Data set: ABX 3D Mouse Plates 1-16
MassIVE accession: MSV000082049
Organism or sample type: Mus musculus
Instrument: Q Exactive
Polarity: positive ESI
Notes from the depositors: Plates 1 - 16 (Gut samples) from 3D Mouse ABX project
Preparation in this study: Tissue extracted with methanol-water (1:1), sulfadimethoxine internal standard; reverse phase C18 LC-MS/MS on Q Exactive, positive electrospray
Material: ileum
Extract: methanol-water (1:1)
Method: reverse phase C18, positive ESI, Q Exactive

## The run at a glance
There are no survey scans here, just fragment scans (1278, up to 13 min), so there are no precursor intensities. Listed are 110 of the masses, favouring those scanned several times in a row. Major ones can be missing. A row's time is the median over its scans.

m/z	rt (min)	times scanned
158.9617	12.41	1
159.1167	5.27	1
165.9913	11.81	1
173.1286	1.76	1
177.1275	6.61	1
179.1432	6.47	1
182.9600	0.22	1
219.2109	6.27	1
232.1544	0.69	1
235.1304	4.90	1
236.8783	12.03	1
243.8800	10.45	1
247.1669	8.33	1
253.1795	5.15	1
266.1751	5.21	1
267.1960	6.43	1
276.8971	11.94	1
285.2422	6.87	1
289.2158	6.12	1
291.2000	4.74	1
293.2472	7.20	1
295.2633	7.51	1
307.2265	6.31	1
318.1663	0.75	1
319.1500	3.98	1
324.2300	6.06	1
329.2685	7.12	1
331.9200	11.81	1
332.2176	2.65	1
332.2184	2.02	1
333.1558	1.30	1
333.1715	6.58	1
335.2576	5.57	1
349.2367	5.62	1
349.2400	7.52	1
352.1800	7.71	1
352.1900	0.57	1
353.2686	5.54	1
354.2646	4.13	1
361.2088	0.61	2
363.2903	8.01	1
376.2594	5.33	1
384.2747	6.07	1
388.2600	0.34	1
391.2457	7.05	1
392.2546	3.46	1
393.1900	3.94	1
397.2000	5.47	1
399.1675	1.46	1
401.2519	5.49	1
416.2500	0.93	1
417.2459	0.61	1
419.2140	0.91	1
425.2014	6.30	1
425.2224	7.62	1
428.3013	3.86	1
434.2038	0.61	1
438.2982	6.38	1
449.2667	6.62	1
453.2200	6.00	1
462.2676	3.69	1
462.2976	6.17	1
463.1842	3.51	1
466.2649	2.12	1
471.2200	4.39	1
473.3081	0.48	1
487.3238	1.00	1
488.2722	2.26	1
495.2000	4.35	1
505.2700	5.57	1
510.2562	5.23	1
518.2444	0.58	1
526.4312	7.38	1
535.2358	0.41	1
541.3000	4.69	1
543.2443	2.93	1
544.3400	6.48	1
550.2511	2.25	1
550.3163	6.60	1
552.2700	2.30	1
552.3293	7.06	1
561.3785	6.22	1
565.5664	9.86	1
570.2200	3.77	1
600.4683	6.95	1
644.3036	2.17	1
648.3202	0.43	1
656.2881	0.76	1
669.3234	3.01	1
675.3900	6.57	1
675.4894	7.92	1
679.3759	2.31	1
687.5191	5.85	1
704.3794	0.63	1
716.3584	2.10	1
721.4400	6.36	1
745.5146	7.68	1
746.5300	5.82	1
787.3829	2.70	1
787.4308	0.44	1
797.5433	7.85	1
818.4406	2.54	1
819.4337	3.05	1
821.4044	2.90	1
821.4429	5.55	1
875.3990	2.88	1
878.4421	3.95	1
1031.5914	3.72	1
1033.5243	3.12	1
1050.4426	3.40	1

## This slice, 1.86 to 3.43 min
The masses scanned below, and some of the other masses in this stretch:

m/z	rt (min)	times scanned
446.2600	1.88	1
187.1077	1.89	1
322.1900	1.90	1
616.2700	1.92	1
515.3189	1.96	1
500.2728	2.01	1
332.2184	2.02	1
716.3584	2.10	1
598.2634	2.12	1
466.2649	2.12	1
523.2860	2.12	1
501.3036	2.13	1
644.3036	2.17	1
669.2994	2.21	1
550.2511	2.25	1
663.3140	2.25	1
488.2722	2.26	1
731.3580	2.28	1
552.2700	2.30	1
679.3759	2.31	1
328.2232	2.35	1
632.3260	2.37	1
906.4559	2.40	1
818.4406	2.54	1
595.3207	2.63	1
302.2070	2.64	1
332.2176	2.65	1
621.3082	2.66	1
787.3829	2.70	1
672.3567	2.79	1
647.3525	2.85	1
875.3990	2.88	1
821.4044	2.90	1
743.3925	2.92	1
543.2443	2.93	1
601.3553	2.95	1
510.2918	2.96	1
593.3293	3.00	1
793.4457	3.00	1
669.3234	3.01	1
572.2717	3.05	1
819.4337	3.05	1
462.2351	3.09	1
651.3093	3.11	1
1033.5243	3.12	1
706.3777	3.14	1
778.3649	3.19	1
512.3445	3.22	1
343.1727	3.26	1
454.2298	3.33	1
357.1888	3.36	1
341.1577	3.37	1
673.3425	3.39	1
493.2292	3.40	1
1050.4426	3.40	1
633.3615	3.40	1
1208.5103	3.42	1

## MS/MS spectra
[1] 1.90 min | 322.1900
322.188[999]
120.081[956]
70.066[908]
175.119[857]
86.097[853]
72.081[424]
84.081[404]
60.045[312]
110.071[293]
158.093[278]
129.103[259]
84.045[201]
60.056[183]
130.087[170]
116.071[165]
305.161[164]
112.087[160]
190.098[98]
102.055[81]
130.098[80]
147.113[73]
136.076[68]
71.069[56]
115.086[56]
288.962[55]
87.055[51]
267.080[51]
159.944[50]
Fragments with one fitting formula: 158.093 C6H12N3O2+, 147.113 C6H15N2O2+, 136.076 C8H10NO+, 130.098 C5H12N3O+, 130.087 C6H12NO2+, 129.103 C6H13N2O+, 120.081 C8H10N+, 116.071 C5H10NO2+, 115.086 C5H11N2O+, 112.087 C5H10N3+, 110.071 C5H8N3+, 102.055 C4H8NO2+, 87.055 C3H7N2O+, 86.097 C5H12N+, 84.081 C5H10N+, 84.045 C4H6NO+, 72.081 C4H10N+, 70.066 C4H8N+, 60.045 C2H6NO+.

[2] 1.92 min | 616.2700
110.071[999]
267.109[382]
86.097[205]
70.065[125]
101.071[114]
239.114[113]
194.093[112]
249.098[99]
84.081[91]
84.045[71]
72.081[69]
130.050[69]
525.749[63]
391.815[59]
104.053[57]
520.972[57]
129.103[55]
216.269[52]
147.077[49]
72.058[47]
Fragments with one fitting formula: 130.050 C5H8NO3+, 129.103 C6H13N2O+, 110.071 C5H8N3+, 101.071 C4H9N2O+, 86.097 C5H12N+, 84.081 C5H10N+, 84.045 C4H6NO+, 72.081 C4H10N+, 70.065 C4H8N+.

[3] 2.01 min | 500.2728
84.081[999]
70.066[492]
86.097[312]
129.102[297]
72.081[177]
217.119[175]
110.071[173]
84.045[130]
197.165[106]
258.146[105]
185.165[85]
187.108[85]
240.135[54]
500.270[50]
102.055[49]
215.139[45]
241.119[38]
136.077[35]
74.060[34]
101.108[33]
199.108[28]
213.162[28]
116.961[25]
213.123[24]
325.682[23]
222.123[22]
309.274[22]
Ion formula probably C22H38N5O8+. This spectrum alone may not be enough to confirm it. (p = 0.62).
Peaks: 70.066 C4H8N+; 72.081 C4H10N+; 84.045 C4H6NO+; 84.081 C5H10N+; 86.097 C5H12N+; 102.055 C4H8NO2+; 110.071 C5H8N3+; 129.102 C6H13N2O+; 185.165 C10H21N2O+; 187.108 C8H15N2O3+; 197.165 C11H21N2O+; 215.139 C10H19N2O3+; 217.119 C9H17N2O4+; 240.135 C11H18N3O3+; 258.146 C11H20N3O4+; 500.270 C22H38N5O8+ (precursor)

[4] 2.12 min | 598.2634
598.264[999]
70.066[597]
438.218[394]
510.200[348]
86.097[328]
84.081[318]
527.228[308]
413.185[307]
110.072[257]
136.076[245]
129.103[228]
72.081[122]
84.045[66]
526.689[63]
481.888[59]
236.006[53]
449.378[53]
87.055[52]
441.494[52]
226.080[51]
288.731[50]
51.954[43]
Fragments with one fitting formula: 136.076 C8H10NO+, 129.103 C6H13N2O+, 110.072 C5H8N3+, 87.055 C3H7N2O+, 86.097 C5H12N+, 84.081 C5H10N+, 84.045 C4H6NO+, 72.081 C4H10N+, 70.066 C4H8N+.

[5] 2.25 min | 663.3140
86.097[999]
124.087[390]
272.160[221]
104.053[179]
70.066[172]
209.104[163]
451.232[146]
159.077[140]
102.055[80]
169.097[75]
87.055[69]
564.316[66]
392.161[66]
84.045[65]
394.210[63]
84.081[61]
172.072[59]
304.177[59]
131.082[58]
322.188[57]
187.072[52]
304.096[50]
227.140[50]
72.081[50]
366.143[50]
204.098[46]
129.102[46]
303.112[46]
Fragments with one fitting formula: 169.097 C8H13N2O2+, 159.077 C6H11N2O3+, 131.082 C5H11N2O2+, 124.087 C6H10N3+, 102.055 C4H8NO2+, 87.055 C3H7N2O+, 86.097 C5H12N+, 84.081 C5H10N+, 84.045 C4H6NO+, 72.081 C4H10N+, 70.066 C4H8N+.

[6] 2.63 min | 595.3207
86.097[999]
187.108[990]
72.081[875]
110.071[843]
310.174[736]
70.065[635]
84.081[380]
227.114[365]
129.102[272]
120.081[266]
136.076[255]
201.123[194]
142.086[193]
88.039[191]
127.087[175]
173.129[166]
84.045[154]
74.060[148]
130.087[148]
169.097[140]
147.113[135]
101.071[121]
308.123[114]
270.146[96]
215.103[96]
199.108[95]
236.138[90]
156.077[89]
Fragments with one fitting formula: 173.129 C8H17N2O2+, 169.097 C8H13N2O2+, 156.077 C6H10N3O2+, 147.113 C6H15N2O2+, 142.086 C7H12NO2+, 136.076 C8H10NO+, 130.087 C6H12NO2+, 129.102 C6H13N2O+, 127.087 C6H11N2O+, 120.081 C8H10N+, 110.071 C5H8N3+, 101.071 C4H9N2O+, 88.039 C3H6NO2+, 86.097 C5H12N+, 84.081 C5H10N+, 84.045 C4H6NO+, 74.060 C3H8NO+, 72.081 C4H10N+, 70.065 C4H8N+.

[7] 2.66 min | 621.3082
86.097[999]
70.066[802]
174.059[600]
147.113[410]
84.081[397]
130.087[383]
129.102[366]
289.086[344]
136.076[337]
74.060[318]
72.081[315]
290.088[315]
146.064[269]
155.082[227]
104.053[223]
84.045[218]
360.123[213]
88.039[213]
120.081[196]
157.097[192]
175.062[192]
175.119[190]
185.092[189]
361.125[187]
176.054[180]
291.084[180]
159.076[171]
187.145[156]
Fragments with one fitting formula: 159.076 C6H11N2O3+, 157.097 C7H13N2O2+, 155.082 C7H11N2O2+, 147.113 C6H15N2O2+, 136.076 C8H10NO+, 130.087 C6H12NO2+, 129.102 C6H13N2O+, 120.081 C8H10N+, 88.039 C3H6NO2+, 86.097 C5H12N+, 84.081 C5H10N+, 84.045 C4H6NO+, 74.060 C3H8NO+, 72.081 C4H10N+, 70.066 C4H8N+.

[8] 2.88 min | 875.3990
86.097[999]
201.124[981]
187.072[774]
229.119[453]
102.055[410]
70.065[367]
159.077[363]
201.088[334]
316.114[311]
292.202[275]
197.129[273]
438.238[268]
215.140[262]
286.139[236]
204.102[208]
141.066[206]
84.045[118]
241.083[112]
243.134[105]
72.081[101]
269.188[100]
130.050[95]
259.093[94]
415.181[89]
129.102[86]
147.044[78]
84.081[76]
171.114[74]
Fragments with one fitting formula: 171.114 C8H15N2O2+, 159.077 C6H11N2O3+, 141.066 C6H9N2O2+, 130.050 C5H8NO3+, 129.102 C6H13N2O+, 102.055 C4H8NO2+, 86.097 C5H12N+, 84.081 C5H10N+, 84.045 C4H6NO+, 72.081 C4H10N+, 70.065 C4H8N+.

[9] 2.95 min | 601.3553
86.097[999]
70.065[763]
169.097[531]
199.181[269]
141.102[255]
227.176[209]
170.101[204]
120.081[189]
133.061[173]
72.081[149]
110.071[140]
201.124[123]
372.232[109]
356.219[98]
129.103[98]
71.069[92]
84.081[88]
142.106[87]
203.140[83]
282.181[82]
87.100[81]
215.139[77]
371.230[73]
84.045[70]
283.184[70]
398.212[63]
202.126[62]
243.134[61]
Level 4: C27H48N6O9 | [M+H]+.
Peaks: 70.065 C4H8N+; 72.081 C4H10N+; 84.045 C4H6NO+; 84.081 C5H10N+; 86.097 C5H12N+; 110.071 C5H8N3+; 120.081 C8H10N+; 129.103 C6H13N2O+; 133.061 C4H9N2O3+; 141.102 C7H13N2O+; 169.097 C8H13N2O2+; 199.181 C11H23N2O+; 201.124 C9H17N2O3+; 203.140 C9H19N2O3+; 215.139 C10H19N2O3+; 227.176 C12H23N2O2+; 243.134 C11H19N2O4+; 282.181 C14H24N3O3+; 356.219 C17H30N3O5+; 371.230 C17H31N4O5+

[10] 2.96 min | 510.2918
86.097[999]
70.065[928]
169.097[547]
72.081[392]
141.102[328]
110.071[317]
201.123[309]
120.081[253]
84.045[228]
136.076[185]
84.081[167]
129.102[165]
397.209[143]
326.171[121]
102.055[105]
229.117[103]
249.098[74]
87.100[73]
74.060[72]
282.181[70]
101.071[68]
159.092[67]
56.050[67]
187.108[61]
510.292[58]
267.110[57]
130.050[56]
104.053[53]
Ion formula probably C24H40N5O7+. Another ion of the same compound would help confirm this. (p = 0.70).
Peaks: 56.050 C3H6N+; 70.065 C4H8N+; 72.081 C4H10N+; 74.060 C3H8NO+; 84.045 C4H6NO+; 84.081 C5H10N+; 86.097 C5H12N+; 101.071 C4H9N2O+; 102.055 C4H8NO2+; 110.071 C5H8N3+; 120.081 C8H10N+; 129.102 C6H13N2O+; 130.050 C5H8NO3+; 136.076 C8H10NO+; 141.102 C7H13N2O+; 159.092 C10H11N2+; 169.097 C8H13N2O2+; 187.108 C8H15N2O3+; 201.123 C9H17N2O3+; 229.117 C8H15N5O3+•; 267.110 C11H15N4O4+; 282.181 C14H24N3O3+; 326.171 C15H24N3O5+; 397.209 C18H29N4O6+; 510.292 C24H40N5O7+ (precursor)

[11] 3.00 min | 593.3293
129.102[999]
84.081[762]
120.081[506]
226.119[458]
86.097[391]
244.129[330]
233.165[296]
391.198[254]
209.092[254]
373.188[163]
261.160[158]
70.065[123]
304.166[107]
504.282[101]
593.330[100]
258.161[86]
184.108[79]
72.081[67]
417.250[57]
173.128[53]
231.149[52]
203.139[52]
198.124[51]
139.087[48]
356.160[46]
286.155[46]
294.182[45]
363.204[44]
Ion formula probably C28H45N6O8+. Another ion of the same compound would help confirm this. (p = 0.77).
Peaks: 70.065 C4H8N+; 72.081 C4H10N+; 84.081 C5H10N+; 86.097 C5H12N+; 120.081 C8H10N+; 129.102 C6H13N2O+; 139.087 C7H11N2O+; 173.128 C8H17N2O2+; 184.108 C8H14N3O2+; 198.124 C9H16N3O2+; 203.139 C9H19N2O3+; 209.092 C10H13N2O3+; 226.119 C10H16N3O3+; 231.149 C14H19N2O+; 233.165 C14H21N2O+; 244.129 C10H18N3O4+; 258.161 C15H20N3O+; 261.160 C15H21N2O2+; 286.155 C16H20N3O2+; 294.182 C15H24N3O3+; 304.166 C16H22N3O3+; 363.204 C18H27N4O4+; 373.188 C19H25N4O4+; 391.198 C19H27N4O5+; 504.282 C25H38N5O6+ loss of C3H7NO2; 593.330 C28H45N6O8+ (precursor)

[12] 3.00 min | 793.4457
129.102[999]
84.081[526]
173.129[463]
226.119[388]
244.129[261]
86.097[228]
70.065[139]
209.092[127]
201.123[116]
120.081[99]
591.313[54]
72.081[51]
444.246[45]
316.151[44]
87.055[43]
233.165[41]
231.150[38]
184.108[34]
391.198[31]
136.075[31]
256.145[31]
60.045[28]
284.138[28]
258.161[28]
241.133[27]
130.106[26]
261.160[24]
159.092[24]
C37H61N8O11+; most likely C37H60N8O11 as [M+H]+. No structure assigned. (p = 0.97).
Peaks: 70.065 C4H8N+; 72.081 C4H10N+; 84.081 C5H10N+; 86.097 C5H12N+; 87.055 C3H7N2O+; 120.081 C8H10N+; 129.102 C6H13N2O+; 173.129 C8H17N2O2+; 201.123 C9H17N2O3+; 209.092 C10H13N2O3+; 226.119 C10H16N3O3+; 233.165 C14H21N2O+; 244.129 C10H18N3O4+; 316.151 C13H22N3O6+; 591.313 C28H43N6O8+

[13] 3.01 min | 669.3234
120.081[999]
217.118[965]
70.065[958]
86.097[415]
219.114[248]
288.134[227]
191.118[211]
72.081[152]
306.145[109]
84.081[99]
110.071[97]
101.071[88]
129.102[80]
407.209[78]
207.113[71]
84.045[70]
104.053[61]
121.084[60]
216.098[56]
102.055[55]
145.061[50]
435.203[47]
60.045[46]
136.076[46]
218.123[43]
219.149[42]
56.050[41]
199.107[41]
C33H45N6O9+; most likely C33H44N6O9 as [M+H]+. No structure assigned. (p = 0.98). Class: Carboxylic acids and derivatives.
Peaks: 56.050 C3H6N+; 60.045 C2H6NO+; 70.065 C4H8N+; 72.081 C4H10N+; 84.045 C4H6NO+; 84.081 C5H10N+; 86.097 C5H12N+; 101.071 C4H9N2O+; 102.055 C4H8NO2+; 110.071 C5H8N3+; 120.081 C8H10N+; 129.102 C6H13N2O+; 136.076 C8H10NO+; 145.061 C5H9N2O3+; 191.118 C11H15N2O+; 199.107 C9H15N2O3+; 207.113 C11H15N2O2+; 216.098 C8H14N3O4+; 217.118 C9H17N2O4+; 219.114 C12H15N2O2+; 219.149 C13H19N2O+; 288.134 C15H18N3O3+; 306.145 C15H20N3O4+; 407.209 C23H27N4O3+
Structure candidates for C33H44N6O9 [M+H]+, most likely first: CC(NC(=O)C(N)Cc1ccccc1)C(=O)NC(CO)C(=O)NC(Cc1ccccc1)C(=O)N1CCCC1C(=O)NC(C(=O)O)C(C)O (in silico) (0.17); none of these (0.83)

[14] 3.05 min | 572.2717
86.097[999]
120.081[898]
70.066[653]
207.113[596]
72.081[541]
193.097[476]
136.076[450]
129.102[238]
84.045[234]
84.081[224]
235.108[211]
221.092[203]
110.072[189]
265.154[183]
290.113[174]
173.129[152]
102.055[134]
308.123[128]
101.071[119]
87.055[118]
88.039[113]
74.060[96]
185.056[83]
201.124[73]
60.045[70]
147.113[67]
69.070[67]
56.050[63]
Ion formula C28H38N5O8+; adduct and structure open. A better scan would help confirm this. (p = 0.97).
Peaks: 56.050 C3H6N+; 60.045 C2H6NO+; 69.070 C5H9+; 70.066 C4H8N+; 72.081 C4H10N+; 74.060 C3H8NO+; 84.045 C4H6NO+; 84.081 C5H10N+; 86.097 C5H12N+; 87.055 C3H7N2O+; 88.039 C3H6NO2+; 101.071 C4H9N2O+; 102.055 C4H8NO2+; 110.072 C5H8N3+; 120.081 C8H10N+; 129.102 C6H13N2O+; 136.076 C8H10NO+; 147.113 C6H15N2O2+; 173.129 C8H17N2O2+; 185.056 C7H9N2O4+; 193.097 C10H13N2O2+; 201.124 C9H17N2O3+; 207.113 C11H15N2O2+; 221.092 C11H13N2O3+; 235.108 C12H15N2O3+; 265.154 C14H21N2O3+; 290.113 C14H16N3O4+; 308.123 C14H18N3O5+

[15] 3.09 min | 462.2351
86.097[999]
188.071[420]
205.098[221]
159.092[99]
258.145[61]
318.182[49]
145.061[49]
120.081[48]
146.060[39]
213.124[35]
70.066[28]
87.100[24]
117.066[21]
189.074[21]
C22H32N5O6+; most likely C22H31N5O6 as [M+H]+. No structure assigned. (p = 0.99). Class: Polypeptides.
Peaks: 86.097 C5H12N+; 120.081 C8H10N+; 145.061 C5H9N2O3+; 159.092 C10H11N2+; 188.071 C11H10NO2+; 205.098 C11H13N2O2+; 258.145 C11H20N3O4+; 318.182 C17H24N3O3+

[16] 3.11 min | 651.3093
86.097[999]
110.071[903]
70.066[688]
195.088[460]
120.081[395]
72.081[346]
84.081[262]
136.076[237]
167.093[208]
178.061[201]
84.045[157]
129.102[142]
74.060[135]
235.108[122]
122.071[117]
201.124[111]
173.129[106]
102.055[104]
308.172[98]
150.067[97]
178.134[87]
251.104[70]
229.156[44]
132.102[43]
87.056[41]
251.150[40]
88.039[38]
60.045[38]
Fragments with one fitting formula: 173.129 C8H17N2O2+, 136.076 C8H10NO+, 129.102 C6H13N2O+, 122.071 C6H8N3+, 120.081 C8H10N+, 110.071 C5H8N3+, 102.055 C4H8NO2+, 86.097 C5H12N+, 84.081 C5H10N+, 84.045 C4H6NO+, 74.060 C3H8NO+, 72.081 C4H10N+, 70.066 C4H8N+.

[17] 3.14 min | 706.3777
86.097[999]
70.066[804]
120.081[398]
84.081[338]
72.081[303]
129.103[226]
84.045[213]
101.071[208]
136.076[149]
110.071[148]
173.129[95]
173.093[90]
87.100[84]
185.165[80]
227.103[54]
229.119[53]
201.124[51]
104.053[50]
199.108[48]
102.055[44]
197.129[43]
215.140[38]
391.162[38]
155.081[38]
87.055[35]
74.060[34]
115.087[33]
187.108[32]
Fragments with one fitting formula: 173.129 C8H17N2O2+, 173.093 C7H13N2O3+, 136.076 C8H10NO+, 129.103 C6H13N2O+, 120.081 C8H10N+, 110.071 C5H8N3+, 101.071 C4H9N2O+, 86.097 C5H12N+, 84.081 C5H10N+, 84.045 C4H6NO+, 72.081 C4H10N+, 70.066 C4H8N+. Formula candidates: C32H56N3O14+, score 0.09.

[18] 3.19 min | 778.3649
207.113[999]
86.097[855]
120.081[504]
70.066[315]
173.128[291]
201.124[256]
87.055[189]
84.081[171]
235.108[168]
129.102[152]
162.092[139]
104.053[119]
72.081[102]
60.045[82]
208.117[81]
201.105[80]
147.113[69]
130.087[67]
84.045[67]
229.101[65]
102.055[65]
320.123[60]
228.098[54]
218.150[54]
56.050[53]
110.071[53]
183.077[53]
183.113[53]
Fragments with one fitting formula: 173.128 C8H17N2O2+, 147.113 C6H15N2O2+, 130.087 C6H12NO2+, 129.102 C6H13N2O+, 120.081 C8H10N+, 110.071 C5H8N3+, 102.055 C4H8NO2+, 87.055 C3H7N2O+, 86.097 C5H12N+, 84.081 C5H10N+, 84.045 C4H6NO+, 72.081 C4H10N+, 70.066 C4H8N+, 60.045 C2H6NO+, 56.050 C3H6N+.

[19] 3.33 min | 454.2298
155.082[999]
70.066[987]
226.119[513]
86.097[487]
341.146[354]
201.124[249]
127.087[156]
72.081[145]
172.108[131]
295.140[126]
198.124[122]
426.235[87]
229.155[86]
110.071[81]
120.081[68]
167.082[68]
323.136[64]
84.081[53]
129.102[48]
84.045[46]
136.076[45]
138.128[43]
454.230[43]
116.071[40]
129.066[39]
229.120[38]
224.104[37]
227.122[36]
C20H32N5O7+; most likely C20H31N5O7 as [M+H]+. No structure assigned. (p = 0.93). Class: Carboxylic acids and derivatives.
Peaks: 70.066 C4H8N+; 72.081 C4H10N+; 84.045 C4H6NO+; 84.081 C5H10N+; 86.097 C5H12N+; 110.071 C5H8N3+; 120.081 C8H10N+; 127.087 C6H11N2O+; 129.102 C6H13N2O+; 136.076 C8H10NO+; 138.128 C9H16N+; 155.082 C7H11N2O2+; 167.082 C8H11N2O2+; 172.108 C7H14N3O2+; 198.124 C9H16N3O2+; 201.124 C9H17N2O3+; 226.119 C10H16N3O3+; 229.155 C11H21N2O3+; 295.140 C13H19N4O4+; 323.136 C14H19N4O5+; 341.146 C14H21N4O6+; 426.235 C19H32N5O6+ loss of CO; 454.230 C20H32N5O7+ (precursor)

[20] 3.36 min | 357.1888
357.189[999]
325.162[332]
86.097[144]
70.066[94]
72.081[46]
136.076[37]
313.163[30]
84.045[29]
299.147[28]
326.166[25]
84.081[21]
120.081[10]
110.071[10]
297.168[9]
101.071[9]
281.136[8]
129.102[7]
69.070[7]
Precursor loses CH4O to 325.162. Fragments with one fitting formula: 136.076 C8H10NO+, 86.097 C5H12N+, 84.081 C5H10N+, 84.045 C4H6NO+, 72.081 C4H10N+, 70.066 C4H8N+.

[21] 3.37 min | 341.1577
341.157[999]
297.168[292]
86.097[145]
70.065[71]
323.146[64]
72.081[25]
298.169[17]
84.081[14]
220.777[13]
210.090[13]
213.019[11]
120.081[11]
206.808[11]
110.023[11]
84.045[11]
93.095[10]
Precursor loses H2O to 323.146, CO2 to 297.168. Fragments with one fitting formula: 86.097 C5H12N+, 72.081 C4H10N+, 70.065 C4H8N+.

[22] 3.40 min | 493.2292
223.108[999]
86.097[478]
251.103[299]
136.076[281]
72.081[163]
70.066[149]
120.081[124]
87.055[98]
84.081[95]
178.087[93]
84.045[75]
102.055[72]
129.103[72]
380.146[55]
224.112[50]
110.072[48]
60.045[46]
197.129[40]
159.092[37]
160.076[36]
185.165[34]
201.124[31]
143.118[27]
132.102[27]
Fragments with one fitting formula: 136.076 C8H10NO+, 129.103 C6H13N2O+, 120.081 C8H10N+, 102.055 C4H8NO2+, 87.055 C3H7N2O+, 86.097 C5H12N+, 84.081 C5H10N+, 84.045 C4H6NO+, 72.081 C4H10N+, 70.066 C4H8N+. Formula candidates: C23H33N4O8+, score 0.20.

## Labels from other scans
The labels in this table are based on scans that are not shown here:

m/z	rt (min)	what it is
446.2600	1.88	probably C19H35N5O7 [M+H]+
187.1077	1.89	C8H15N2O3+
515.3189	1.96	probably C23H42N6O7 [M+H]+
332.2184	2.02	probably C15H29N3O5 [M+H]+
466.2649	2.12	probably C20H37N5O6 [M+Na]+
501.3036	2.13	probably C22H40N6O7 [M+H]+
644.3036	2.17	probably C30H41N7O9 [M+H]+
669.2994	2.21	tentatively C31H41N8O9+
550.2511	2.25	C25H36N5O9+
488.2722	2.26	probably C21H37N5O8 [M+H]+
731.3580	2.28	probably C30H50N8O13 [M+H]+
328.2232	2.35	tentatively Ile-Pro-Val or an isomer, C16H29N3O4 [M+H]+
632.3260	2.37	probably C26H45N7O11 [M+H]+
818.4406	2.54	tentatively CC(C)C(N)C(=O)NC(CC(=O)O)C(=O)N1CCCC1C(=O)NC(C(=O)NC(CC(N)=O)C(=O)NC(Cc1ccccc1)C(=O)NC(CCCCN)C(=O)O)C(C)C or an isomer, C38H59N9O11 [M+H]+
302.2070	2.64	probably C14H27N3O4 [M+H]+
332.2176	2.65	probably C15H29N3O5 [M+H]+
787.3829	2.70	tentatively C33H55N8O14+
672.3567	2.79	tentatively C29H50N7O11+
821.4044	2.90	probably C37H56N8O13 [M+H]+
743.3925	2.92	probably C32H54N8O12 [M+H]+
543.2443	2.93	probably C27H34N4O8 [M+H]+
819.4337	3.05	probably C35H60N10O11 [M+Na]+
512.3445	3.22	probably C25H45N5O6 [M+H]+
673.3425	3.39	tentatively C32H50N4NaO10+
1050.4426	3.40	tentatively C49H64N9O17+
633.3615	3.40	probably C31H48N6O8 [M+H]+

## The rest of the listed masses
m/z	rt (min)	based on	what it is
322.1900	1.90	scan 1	no label
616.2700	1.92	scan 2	no label
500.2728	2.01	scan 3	tentatively C22H38N5O8+
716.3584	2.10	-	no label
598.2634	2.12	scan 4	no label
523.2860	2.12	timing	probably [M+Na]+ of the molecule that gives 501.3036 (C22H40N6O7)
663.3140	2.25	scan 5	no label
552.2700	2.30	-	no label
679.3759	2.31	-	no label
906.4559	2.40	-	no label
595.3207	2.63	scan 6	no label
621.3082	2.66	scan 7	no label
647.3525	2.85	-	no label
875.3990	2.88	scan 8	no label
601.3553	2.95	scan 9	probably C27H48N6O9 [M+H]+
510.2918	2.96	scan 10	tentatively C24H40N5O7+
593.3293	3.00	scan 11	tentatively C28H45N6O8+
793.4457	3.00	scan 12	probably C37H60N8O11 [M+H]+
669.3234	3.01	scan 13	probably C33H44N6O9 [M+H]+
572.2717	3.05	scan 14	probably C28H38N5O8+
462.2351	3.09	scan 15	probably C22H31N5O6 [M+H]+
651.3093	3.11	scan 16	no label
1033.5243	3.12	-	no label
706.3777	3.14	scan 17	no label
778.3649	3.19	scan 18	no label
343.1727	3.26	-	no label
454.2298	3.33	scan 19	probably C20H31N5O7 [M+H]+
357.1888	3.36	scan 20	no label
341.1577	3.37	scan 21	no label
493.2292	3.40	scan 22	no label
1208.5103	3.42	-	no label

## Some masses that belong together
- At 2.13 min, 2 masses probably come from one molecule, C22H40N6O7: 501.3036 [M+H]+ and 523.2860 [M+Na]+.